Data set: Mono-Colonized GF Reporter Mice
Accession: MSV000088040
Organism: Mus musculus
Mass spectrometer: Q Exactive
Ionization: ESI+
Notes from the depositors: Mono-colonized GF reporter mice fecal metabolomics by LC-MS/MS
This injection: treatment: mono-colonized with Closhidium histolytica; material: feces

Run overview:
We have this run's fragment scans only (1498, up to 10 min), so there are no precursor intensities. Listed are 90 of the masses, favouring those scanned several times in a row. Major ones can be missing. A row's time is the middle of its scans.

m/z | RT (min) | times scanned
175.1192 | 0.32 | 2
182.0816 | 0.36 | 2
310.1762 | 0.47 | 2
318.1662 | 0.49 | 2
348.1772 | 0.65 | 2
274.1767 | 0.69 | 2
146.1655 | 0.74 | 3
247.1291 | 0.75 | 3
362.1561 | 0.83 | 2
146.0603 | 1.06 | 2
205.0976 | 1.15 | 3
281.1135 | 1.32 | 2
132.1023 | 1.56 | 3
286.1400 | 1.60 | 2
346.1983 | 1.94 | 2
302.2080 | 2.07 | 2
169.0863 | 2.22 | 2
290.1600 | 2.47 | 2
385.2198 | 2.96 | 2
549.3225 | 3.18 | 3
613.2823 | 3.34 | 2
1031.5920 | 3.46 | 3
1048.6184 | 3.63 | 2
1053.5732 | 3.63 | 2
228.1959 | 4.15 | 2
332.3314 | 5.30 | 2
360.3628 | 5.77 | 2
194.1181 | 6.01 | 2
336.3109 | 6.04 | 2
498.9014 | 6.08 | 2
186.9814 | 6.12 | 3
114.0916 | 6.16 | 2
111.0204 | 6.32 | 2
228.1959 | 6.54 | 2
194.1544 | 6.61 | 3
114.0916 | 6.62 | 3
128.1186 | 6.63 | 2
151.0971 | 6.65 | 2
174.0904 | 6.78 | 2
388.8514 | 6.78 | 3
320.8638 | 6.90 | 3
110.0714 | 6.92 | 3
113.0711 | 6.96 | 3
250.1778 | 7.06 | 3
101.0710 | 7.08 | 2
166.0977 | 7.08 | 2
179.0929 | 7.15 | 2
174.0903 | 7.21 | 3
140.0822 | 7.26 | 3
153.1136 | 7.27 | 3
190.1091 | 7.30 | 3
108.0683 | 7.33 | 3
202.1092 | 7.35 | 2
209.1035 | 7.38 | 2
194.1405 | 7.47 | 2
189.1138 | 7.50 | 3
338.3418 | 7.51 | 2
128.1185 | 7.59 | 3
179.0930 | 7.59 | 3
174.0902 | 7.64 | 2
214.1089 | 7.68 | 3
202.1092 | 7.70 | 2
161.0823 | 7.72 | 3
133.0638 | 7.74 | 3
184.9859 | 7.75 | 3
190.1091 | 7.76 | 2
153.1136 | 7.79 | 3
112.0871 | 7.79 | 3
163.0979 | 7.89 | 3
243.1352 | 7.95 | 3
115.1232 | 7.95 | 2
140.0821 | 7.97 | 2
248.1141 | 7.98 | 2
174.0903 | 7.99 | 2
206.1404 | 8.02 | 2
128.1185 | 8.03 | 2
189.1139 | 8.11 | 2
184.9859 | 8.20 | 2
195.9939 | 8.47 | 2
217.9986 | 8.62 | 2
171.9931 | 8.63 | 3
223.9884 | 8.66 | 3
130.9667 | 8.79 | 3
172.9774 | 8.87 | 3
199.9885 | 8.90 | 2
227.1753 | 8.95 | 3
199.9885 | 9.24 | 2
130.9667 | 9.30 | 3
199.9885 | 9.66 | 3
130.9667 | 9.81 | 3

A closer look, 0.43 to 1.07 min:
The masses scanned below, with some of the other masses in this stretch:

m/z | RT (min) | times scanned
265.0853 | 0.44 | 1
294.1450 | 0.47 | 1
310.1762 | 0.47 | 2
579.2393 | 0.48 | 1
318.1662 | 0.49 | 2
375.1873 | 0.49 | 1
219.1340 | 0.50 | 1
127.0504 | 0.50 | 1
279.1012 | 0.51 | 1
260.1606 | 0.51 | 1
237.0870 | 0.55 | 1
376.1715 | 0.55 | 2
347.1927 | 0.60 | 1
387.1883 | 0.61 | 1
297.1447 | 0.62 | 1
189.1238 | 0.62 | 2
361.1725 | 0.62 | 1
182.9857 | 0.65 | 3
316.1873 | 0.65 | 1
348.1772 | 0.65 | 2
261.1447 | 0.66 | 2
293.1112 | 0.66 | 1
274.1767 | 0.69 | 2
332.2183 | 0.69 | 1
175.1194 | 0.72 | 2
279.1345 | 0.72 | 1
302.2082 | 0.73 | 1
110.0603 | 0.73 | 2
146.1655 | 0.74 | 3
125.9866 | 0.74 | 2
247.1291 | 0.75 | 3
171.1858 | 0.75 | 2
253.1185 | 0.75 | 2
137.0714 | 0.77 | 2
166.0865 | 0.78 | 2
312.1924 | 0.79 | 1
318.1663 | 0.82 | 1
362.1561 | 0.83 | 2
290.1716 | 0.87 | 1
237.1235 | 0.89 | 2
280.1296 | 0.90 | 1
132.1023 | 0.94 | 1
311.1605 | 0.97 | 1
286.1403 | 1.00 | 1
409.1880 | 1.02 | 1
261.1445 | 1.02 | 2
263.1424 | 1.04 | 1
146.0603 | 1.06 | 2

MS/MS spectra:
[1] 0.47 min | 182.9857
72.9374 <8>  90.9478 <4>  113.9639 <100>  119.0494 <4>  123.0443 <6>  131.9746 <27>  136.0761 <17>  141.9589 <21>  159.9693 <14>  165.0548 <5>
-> Likely iron adduct ion: FeC5H7N2O2+.

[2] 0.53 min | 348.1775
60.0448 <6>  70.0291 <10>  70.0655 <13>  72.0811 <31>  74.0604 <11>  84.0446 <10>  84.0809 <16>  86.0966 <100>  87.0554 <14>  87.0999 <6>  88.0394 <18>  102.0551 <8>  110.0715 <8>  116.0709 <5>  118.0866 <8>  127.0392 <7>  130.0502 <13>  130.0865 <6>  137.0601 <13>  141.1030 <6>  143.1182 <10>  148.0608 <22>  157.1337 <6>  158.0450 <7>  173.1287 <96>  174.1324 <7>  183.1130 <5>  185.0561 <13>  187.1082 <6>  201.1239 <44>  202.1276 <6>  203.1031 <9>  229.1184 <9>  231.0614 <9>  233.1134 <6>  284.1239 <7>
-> C14H26N3O7+; most likely C14H25N3O7 as [M+H]+. No structure assigned. Likely class: Polypeptides.
Chance of each structure for C14H25N3O7 [M+H]+: Leu-Ser-Glu, CC(C)CC(N)C(=O)NC(CO)C(=O)NC(CCC(=O)O)C(=O)O (0.14); other (0.86)
Fragment ions: 284.1239 C12H18N3O5+; 233.1134 C9H17N2O5+; 231.0614 C8H11N2O6+; 229.1184 C10H17N2O4+; 203.1031 C8H15N2O4+; 201.1239 C9H17N2O3+; 187.1082 C8H15N2O3+; 185.0561 C7H9N2O4+; 183.1130 C9H15N2O2+; 173.1287 C8H17N2O2+; 158.0450 C6H8NO4+; 157.1337 C8H17N2O+; 148.0608 C5H10NO4+; 143.1182 C7H15N2O+; 141.1030 C7H13N2O+; 137.0601 C8H9O2+; 130.0865 C6H12NO2+; 130.0502 C5H8NO3+; 127.0392 C6H7O3+; 118.0866 C5H12NO2+; 116.0709 C5H10NO2+; 110.0715 C5H8N3+; 102.0551 C4H8NO2+; 88.0394 C3H6NO2+; 87.0554 C3H7N2O+; 86.0966 C5H12N+; 84.0809 C5H10N+; 84.0446 C4H6NO+; 74.0604 C3H8NO+; 72.0811 C4H10N+; 70.0655 C4H8N+; 70.0291 C3H4NO+; 60.0448 C2H6NO+

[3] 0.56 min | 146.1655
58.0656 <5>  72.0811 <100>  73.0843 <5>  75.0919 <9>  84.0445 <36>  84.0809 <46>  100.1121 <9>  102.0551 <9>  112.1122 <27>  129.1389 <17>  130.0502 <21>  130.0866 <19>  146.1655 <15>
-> C7H19N3, seen as [M+H]+; assigned to spermidine, NCCCCNCCCN. Much of the strong signal is not assigned to this ion.

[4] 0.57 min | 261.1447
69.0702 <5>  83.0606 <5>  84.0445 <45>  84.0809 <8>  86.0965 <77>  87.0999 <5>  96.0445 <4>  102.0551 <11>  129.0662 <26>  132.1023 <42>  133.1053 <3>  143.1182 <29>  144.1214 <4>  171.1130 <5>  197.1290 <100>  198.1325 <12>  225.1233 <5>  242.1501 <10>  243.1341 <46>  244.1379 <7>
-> C11H21N2O5+; most likely C11H20N2O5 as [M+H]+. No structure assigned.
Chance of each structure for C11H20N2O5 [M+H]+: glutamylisoleucine, CCC(C)C(NC(=O)C(N)CCC(=O)O)C(=O)O (0.43); Glu-Leu, CC(C)CC(NC(=O)C(N)CCC(=O)O)C(=O)O (0.03); gamma-Glu-Ile, CCC(C)C(NC(=O)CCC(N)C(=O)O)C(=O)O (0.03); other (0.51)
Fragment ions: 243.1341 C11H19N2O4+ loss of H2O; 225.1233 C11H17N2O3+ loss of 2 H2O; 197.1290 C10H17N2O2+ loss of CH2O2 + H2O; 171.1130 C8H15N2O2+ loss of C3H6O3; 143.1182 C7H15N2O+; 132.1023 C6H14NO2+; 129.0662 C5H9N2O2+; 102.0551 C4H8NO2+; 96.0445 C5H6NO+; 86.0965 C5H12N+; 84.0809 C5H10N+; 84.0445 C4H6NO+; 83.0606 C4H7N2+; 69.0702 C5H9+

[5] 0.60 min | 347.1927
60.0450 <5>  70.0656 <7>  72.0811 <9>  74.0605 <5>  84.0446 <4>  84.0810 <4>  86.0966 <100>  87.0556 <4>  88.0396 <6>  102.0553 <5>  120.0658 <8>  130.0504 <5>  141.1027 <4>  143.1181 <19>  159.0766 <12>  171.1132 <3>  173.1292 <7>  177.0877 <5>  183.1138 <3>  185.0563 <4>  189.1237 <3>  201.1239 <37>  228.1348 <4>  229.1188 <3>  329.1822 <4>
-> C14H27N4O6+; most likely C14H26N4O6 as [M+H]+. No structure assigned.
Fragment ions: 329.1822 C14H25N4O5+ loss of H2O; 201.1239 C9H17N2O3+; 185.0563 C7H9N2O4+; 177.0877 C6H13N2O4+; 173.1292 C8H17N2O2+; 159.0766 C6H11N2O3+; 143.1181 C7H15N2O+; 130.0504 C5H8NO3+; 120.0658 C4H10NO3+; 102.0553 C4H8NO2+; 88.0396 C3H6NO2+; 86.0966 C5H12N+; 84.0446 C4H6NO+; 74.0605 C3H8NO+; 72.0811 C4H10N+; 70.0656 C4H8N+; 60.0450 C2H6NO+

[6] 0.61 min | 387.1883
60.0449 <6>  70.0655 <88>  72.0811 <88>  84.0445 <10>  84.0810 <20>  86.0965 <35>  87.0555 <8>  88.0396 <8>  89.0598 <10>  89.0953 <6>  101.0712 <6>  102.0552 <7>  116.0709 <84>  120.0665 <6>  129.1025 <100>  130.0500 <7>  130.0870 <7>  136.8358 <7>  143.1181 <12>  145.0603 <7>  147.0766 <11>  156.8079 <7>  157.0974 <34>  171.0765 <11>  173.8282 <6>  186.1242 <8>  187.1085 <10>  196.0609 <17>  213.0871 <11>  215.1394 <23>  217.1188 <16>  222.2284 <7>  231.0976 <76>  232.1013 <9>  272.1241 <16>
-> C16H27N4O7+; most likely C16H26N4O7 as [M+H]+. No structure assigned.
Chance of each structure for C16H26N4O7 [M+H]+: CC(C)C(NC(=O)CN)C(=O)NC(CC(=O)O)C(=O)N1CCCC1C(=O)O (in silico) (0.09); Asp-Val-Gly-Pro, CC(C)C(NC(=O)C(N)CC(=O)O)C(=O)NCC(=O)N1CCCC1C(=O)O (0.08); CC(C)C(N)C(=O)NCC(=O)NC(CC(=O)O)C(=O)N1CCCC1C(=O)O (in silico) (0.03); other (0.80)
Fragment ions: 272.1241 C11H18N3O5+; 231.0976 C9H15N2O5+; 217.1188 C9H17N2O4+; 215.1394 C10H19N2O3+; 213.0871 C9H13N2O4+; 196.0609 C9H10NO4+; 187.1085 C8H15N2O3+; 186.1242 C8H16N3O2+; 171.0765 C7H11N2O3+; 157.0974 C7H13N2O2+; 147.0766 C5H11N2O3+; 145.0603 C5H9N2O3+; 143.1181 C7H15N2O+; 130.0870 C6H12NO2+; 130.0500 C5H8NO3+; 129.1025 C6H13N2O+; 120.0665 C4H10NO3+; 116.0709 C5H10NO2+; 102.0552 C4H8NO2+; 101.0712 C4H9N2O+; 89.0953 C5H13O+; 89.0598 C4H9O2+; 88.0396 C3H6NO2+; 87.0555 C3H7N2O+; 86.0965 C5H12N+; 84.0810 C5H10N+; 84.0445 C4H6NO+; 72.0811 C4H10N+; 70.0655 C4H8N+; 60.0449 C2H6NO+

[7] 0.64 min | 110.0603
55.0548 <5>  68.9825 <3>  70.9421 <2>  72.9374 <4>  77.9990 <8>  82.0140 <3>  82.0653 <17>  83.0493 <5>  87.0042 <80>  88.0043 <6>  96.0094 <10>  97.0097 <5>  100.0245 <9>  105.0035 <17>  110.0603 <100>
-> Ion formula C6H8NO+; adduct and structure open. May be an in-source fragment.

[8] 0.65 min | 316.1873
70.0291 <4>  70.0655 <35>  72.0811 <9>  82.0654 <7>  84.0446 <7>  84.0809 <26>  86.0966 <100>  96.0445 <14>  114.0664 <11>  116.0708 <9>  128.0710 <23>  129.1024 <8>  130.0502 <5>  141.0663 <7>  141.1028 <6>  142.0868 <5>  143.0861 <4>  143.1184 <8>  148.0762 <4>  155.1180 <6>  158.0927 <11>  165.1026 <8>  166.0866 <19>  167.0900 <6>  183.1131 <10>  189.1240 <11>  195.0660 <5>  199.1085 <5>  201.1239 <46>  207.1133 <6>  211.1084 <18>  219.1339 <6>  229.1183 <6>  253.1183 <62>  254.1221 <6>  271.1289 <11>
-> C14H26N3O5+; most likely C14H25N3O5 as [M+H]+. No structure assigned. A better scan would help confirm this.
Fragment ions: 271.1289 C12H19N2O5+ loss of C2H7N; 253.1183 C12H17N2O4+; 229.1183 C10H17N2O4+ loss of C4H9NO; 219.1339 C9H19N2O4+ loss of C5H7NO; 211.1084 C10H15N2O3+; 207.1133 C11H15N2O2+; 201.1239 C9H17N2O3+; 199.1085 C9H15N2O3+; 189.1240 C8H17N2O3+; 183.1131 C9H15N2O2+; 166.0866 C9H12NO2+; 165.1026 C9H13N2O+; 158.0927 C6H12N3O2+; 155.1180 C8H15N2O+; 148.0762 C9H10NO+; 143.1184 C7H15N2O+; 143.0861 C11H11+; 142.0868 C7H12NO2+; 141.1028 C7H13N2O+; 141.0663 C6H9N2O2+; 130.0502 C5H8NO3+; 129.1024 C6H13N2O+; 128.0710 C6H10NO2+; 116.0708 C5H10NO2+; 114.0664 C4H8N3O+; 96.0445 C5H6NO+; 86.0966 C5H12N+; 84.0809 C5H10N+; 84.0446 C4H6NO+; 82.0654 C5H8N+; 72.0811 C4H10N+; 70.0655 C4H8N+; 70.0291 C3H4NO+

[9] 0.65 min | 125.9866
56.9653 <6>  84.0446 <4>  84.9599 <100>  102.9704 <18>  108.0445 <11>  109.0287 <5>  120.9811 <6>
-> Likely calcium adduct ion: CaC3H4NO2+.

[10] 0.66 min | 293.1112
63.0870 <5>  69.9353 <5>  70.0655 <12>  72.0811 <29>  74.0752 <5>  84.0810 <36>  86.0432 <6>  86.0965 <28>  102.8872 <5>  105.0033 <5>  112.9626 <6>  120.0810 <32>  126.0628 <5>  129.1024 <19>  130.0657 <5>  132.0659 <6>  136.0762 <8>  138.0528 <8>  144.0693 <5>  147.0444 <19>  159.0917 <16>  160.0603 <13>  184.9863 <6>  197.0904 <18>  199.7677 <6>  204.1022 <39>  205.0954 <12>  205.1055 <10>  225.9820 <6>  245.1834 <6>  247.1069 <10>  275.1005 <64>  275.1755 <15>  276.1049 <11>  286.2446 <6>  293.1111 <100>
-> Best ion formula, uncertain: C12H18N2NaO5+. This ion alone may not settle the call.
Fragment ions: 293.1111 C12H18N2NaO5+ precursor; 275.1005 C12H16N2NaO4+ loss of H2O; 205.0954 C9H14N2NaO2+ loss of C3H4O3; 204.1022 C12H14NO2+; 197.0904 C7H14N2NaO3+ loss of C5H4O2; 160.0603 C6H10NO4+; 159.0917 C10H11N2+; 147.0444 C9H7O2+; 138.0528 C5H9NNaO2+; 136.0762 C8H10NO+; 132.0659 C5H10NO3+; 130.0657 C9H8N+; 129.1024 C6H13N2O+; 120.0810 C8H10N+; 86.0965 C5H12N+; 84.0810 C5H10N+; 72.0811 C4H10N+; 70.0655 C4H8N+

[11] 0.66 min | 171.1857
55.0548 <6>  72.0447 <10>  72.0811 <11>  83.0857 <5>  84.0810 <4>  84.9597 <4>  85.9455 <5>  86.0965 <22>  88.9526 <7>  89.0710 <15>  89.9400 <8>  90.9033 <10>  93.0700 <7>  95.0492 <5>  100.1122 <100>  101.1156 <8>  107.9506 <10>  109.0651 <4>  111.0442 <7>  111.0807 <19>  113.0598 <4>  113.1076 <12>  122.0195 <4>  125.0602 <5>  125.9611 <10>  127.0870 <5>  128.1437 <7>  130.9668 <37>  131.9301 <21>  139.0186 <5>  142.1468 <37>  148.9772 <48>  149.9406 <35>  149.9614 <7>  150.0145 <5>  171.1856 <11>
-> Ion formula C10H23N2+; adduct and structure open. A better scan would help confirm this.

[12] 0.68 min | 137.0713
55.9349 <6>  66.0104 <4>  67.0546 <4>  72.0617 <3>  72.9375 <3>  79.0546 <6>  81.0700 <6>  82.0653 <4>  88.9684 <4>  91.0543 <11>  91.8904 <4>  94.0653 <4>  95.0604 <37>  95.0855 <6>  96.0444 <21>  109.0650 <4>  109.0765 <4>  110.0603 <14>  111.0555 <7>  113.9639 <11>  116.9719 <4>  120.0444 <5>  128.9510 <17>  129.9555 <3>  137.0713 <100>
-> Best ion formula, uncertain: C7H9N2O+. A better scan would help confirm this.
Fragment ions: 137.0713 C7H9N2O+ precursor; 120.0444 C7H6NO+ loss of NH3; 111.0555 C5H7N2O+ loss of C2H2; 110.0603 C6H8NO+ loss of HCN; 109.0765 C6H9N2+ loss of CO; 96.0444 C5H6NO+ loss of C2H3N; 95.0604 C5H7N2+ loss of C2H2O; 94.0653 C6H8N+ loss of HNCO; 82.0653 C5H8N+ loss of C2HNO; 81.0700 C6H9+ loss of CN2O; 79.0546 C6H7+ loss of CH2N2O; 67.0546 C5H7+ loss of C2H2N2O

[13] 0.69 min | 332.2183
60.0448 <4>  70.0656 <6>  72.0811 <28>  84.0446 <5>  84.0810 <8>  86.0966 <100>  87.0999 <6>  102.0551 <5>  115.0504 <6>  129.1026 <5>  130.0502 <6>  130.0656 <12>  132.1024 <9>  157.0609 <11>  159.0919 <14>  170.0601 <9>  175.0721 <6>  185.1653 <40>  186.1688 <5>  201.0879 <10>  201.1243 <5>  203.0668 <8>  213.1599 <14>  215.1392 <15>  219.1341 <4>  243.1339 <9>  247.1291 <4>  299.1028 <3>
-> C15H30N3O5+; most likely C15H29N3O5 as [M+H]+. No structure assigned.
Fragment ions: 243.1339 C11H19N2O4+ loss of C4H11NO; 215.1392 C10H19N2O3+; 213.1599 C11H21N2O2+; 203.0668 C7H11N2O5+; 201.1243 C9H17N2O3+; 201.0879 C8H13N2O4+; 185.1653 C10H21N2O+; 175.0721 C6H11N2O4+; 170.0601 C11H8NO+; 159.0919 C10H11N2+; 157.0609 C6H9N2O3+; 132.1024 C6H14NO2+; 130.0656 C9H8N+; 130.0502 C5H8NO3+; 129.1026 C6H13N2O+; 115.0504 C4H7N2O2+; 102.0551 C4H8NO2+; 86.0966 C5H12N+; 84.0810 C5H10N+; 84.0446 C4H6NO+; 72.0811 C4H10N+; 70.0656 C4H8N+; 60.0448 C2H6NO+

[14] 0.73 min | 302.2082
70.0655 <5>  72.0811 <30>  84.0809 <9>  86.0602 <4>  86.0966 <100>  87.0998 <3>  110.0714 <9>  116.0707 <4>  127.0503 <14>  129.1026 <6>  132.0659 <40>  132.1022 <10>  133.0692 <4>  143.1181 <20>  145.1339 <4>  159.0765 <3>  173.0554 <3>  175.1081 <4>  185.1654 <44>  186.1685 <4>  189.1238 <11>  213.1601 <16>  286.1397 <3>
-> Best ion formula, uncertain: C14H28N3O4+.
Chance of each structure for C14H27N3O4 [M+H]+: Leu-Val-Ala, CC(C)CC(N)C(=O)NC(C(=O)NC(C)C(=O)O)C(C)C (0.08); Leu-Ala-Val, CC(C)CC(N)C(=O)NC(C)C(=O)NC(C(=O)O)C(C)C (0.08); Ile-Val-Ala, CCC(C)C(N)C(=O)NC(C(=O)NC(C)C(=O)O)C(C)C (0.06); Val-Leu-Ala, CC(C)CC(NC(=O)C(N)C(C)C)C(=O)NC(C)C(=O)O (0.06); Val-Ile-Ala, CCC(C)C(NC(=O)C(N)C(C)C)C(=O)NC(C)C(=O)O (0.06); other (0.66)
Fragment ions: 213.1601 C11H21N2O2+ loss of C3H7NO2; 189.1238 C8H17N2O3+; 185.1654 C10H21N2O+; 143.1181 C7H15N2O+; 132.1022 C6H14NO2+; 132.0659 C5H10NO3+; 129.1026 C6H13N2O+; 127.0503 C5H7N2O2+; 116.0707 C5H10NO2+; 110.0714 C5H8N3+; 86.0966 C5H12N+; 84.0809 C5H10N+; 72.0811 C4H10N+; 70.0655 C4H8N+

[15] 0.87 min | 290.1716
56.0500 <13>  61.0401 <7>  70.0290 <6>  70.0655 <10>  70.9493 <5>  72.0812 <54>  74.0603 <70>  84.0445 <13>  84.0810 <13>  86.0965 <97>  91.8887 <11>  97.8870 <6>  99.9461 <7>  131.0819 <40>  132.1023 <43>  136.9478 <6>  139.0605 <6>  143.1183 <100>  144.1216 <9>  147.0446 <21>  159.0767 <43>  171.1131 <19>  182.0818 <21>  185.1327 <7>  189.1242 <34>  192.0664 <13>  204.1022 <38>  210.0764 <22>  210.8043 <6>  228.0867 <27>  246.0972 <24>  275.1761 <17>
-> C12H24N3O5+; most likely C12H23N3O5 as [M+H]+. No structure assigned.
Chance of each structure for C12H23N3O5 [M+H]+: Thr-Gly-Ile, CCC(C)C(NC(=O)CNC(=O)C(N)C(C)O)C(=O)O (0.09); Ser-Ala-Ile, CCC(C)C(NC(=O)C(C)NC(=O)C(N)CO)C(=O)O (0.07); Gly-Ile-Thr, CCC(C)C(NC(=O)CN)C(=O)NC(C(=O)O)C(C)O (0.04); CC(C)CC(NC(=O)CNC(=O)C(N)CCO)C(=O)O (in silico) (0.04); other (0.76)
Fragment ions: 189.1242 C8H17N2O3+; 182.0818 C9H12NO3+; 171.1131 C8H15N2O2+; 159.0767 C6H11N2O3+; 147.0446 C9H7O2+; 143.1183 C7H15N2O+; 139.0605 C4H11O5+; 132.1023 C6H14NO2+; 131.0819 C5H11N2O2+; 86.0965 C5H12N+; 84.0810 C5H10N+; 84.0445 C4H6NO+; 74.0603 C3H8NO+; 72.0812 C4H10N+; 70.0655 C4H8N+; 70.0290 C3H4NO+; 56.0500 C3H6N+

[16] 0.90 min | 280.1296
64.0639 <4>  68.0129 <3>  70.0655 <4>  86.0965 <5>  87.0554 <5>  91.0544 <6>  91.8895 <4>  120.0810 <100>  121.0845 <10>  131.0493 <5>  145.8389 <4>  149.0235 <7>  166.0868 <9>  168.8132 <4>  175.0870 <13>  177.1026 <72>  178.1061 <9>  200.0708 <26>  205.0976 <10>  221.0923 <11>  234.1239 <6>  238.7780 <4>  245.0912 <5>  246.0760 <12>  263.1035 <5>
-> Tentative: asparaginyl-phenylalanine (C13H17N3O4, [M+H]+), NC(=O)CC(N)C(=O)NC(Cc1ccccc1)C(=O)O, or a close isomer.
Fragment ions: 263.1035 C13H15N2O4+ loss of NH3; 234.1239 C12H16N3O2+ loss of CH2O2; 221.0923 C11H13N2O3+ loss of C2H5NO; 205.0976 C11H13N2O2+ loss of C2H5NO2; 200.0708 C12H10NO2+; 177.1026 C10H13N2O+; 175.0870 C10H11N2O+; 166.0868 C9H12NO2+; 149.0235 C8H5O3+; 131.0493 C9H7O+; 120.0810 C8H10N+; 91.0544 C7H7+; 87.0554 C3H7N2O+; 86.0965 C5H12N+

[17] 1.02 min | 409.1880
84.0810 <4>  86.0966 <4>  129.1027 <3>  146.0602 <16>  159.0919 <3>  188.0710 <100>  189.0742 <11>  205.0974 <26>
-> Ion formula C22H25N4O4+; adduct and structure open.
Fragment ions: 205.0974 C11H13N2O2+; 188.0710 C11H10NO2+; 146.0602 C9H8NO+; 86.0966 C5H12N+; 84.0810 C5H10N+

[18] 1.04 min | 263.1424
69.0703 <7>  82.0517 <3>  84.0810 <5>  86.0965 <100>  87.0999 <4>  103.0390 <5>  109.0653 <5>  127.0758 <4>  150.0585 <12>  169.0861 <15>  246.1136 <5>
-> Tentatively Leu-met, CSCCC(NC(=O)C(N)CC(C)C)C(=O)O or a related isomer (C11H22N2O3S, [M+H]+).
Fragment ions: 169.0861 C9H13O3+; 150.0585 C5H12NO2S+; 127.0758 C7H11O2+; 109.0653 C7H9O+; 103.0390 C4H7O3+; 86.0965 C5H12N+; 84.0810 C5H10N+; 69.0703 C5H9+

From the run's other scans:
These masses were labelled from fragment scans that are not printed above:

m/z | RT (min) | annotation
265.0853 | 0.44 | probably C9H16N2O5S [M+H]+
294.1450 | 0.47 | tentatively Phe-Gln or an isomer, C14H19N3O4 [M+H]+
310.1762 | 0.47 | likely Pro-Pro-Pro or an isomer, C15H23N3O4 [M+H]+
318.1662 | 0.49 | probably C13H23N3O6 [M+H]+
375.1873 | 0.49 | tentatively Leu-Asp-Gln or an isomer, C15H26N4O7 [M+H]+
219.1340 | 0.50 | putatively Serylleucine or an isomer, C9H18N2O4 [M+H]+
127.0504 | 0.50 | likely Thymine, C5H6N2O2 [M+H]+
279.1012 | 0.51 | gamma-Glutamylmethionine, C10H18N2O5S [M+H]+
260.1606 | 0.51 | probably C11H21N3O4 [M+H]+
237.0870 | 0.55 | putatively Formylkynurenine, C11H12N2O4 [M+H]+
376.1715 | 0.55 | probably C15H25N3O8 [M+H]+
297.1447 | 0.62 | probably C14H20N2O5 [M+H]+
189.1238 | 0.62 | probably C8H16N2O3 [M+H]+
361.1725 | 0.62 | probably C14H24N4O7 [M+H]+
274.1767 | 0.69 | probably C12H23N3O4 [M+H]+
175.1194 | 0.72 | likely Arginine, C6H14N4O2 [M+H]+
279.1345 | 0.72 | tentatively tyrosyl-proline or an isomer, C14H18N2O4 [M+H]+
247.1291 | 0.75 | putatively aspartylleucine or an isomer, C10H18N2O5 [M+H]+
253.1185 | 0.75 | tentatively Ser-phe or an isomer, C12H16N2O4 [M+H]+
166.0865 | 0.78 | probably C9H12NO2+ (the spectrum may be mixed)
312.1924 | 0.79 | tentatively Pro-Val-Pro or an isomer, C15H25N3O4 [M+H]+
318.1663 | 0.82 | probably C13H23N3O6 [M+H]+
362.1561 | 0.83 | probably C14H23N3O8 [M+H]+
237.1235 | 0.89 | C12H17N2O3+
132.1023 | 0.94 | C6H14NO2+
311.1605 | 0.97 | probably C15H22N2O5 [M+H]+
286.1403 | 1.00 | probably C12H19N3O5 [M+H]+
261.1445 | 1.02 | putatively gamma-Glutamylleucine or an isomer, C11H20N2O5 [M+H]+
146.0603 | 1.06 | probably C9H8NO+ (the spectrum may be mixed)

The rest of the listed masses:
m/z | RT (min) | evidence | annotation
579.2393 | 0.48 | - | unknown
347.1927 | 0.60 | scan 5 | probably C14H26N4O6 [M+H]+
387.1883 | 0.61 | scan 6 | probably C16H26N4O7 [M+H]+
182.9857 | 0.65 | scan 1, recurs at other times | probably an iron adduct ion (perhaps background, or a peak's tail)
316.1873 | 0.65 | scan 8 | probably C14H25N3O5 [M+H]+
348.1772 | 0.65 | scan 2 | probably C14H25N3O7 [M+H]+
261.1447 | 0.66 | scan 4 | probably C11H20N2O5 [M+H]+
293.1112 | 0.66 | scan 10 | tentatively C12H18N2NaO5+
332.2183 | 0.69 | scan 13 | probably C15H29N3O5 [M+H]+
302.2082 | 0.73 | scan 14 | tentatively C14H28N3O4+
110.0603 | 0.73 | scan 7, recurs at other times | probably C6H8NO+ (perhaps background, or a peak's tail)
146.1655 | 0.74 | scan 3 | likely spermidine, C7H19N3 [M+H]+ (the spectrum may be mixed)
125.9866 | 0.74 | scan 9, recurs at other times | probably a calcium adduct ion (perhaps background, or a peak's tail)
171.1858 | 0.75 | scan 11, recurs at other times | probably C10H23N2+ (perhaps background, or a peak's tail)
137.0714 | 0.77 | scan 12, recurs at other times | tentatively C7H9N2O+ (perhaps background, or a peak's tail)
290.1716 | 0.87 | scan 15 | probably C12H23N3O5 [M+H]+
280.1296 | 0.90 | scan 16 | tentatively asparaginyl-phenylalanine or an isomer, C13H17N3O4 [M+H]+
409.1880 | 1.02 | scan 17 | C22H25N4O4+
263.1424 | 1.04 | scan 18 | tentatively Leu-met or an isomer, C11H22N2O3S [M+H]+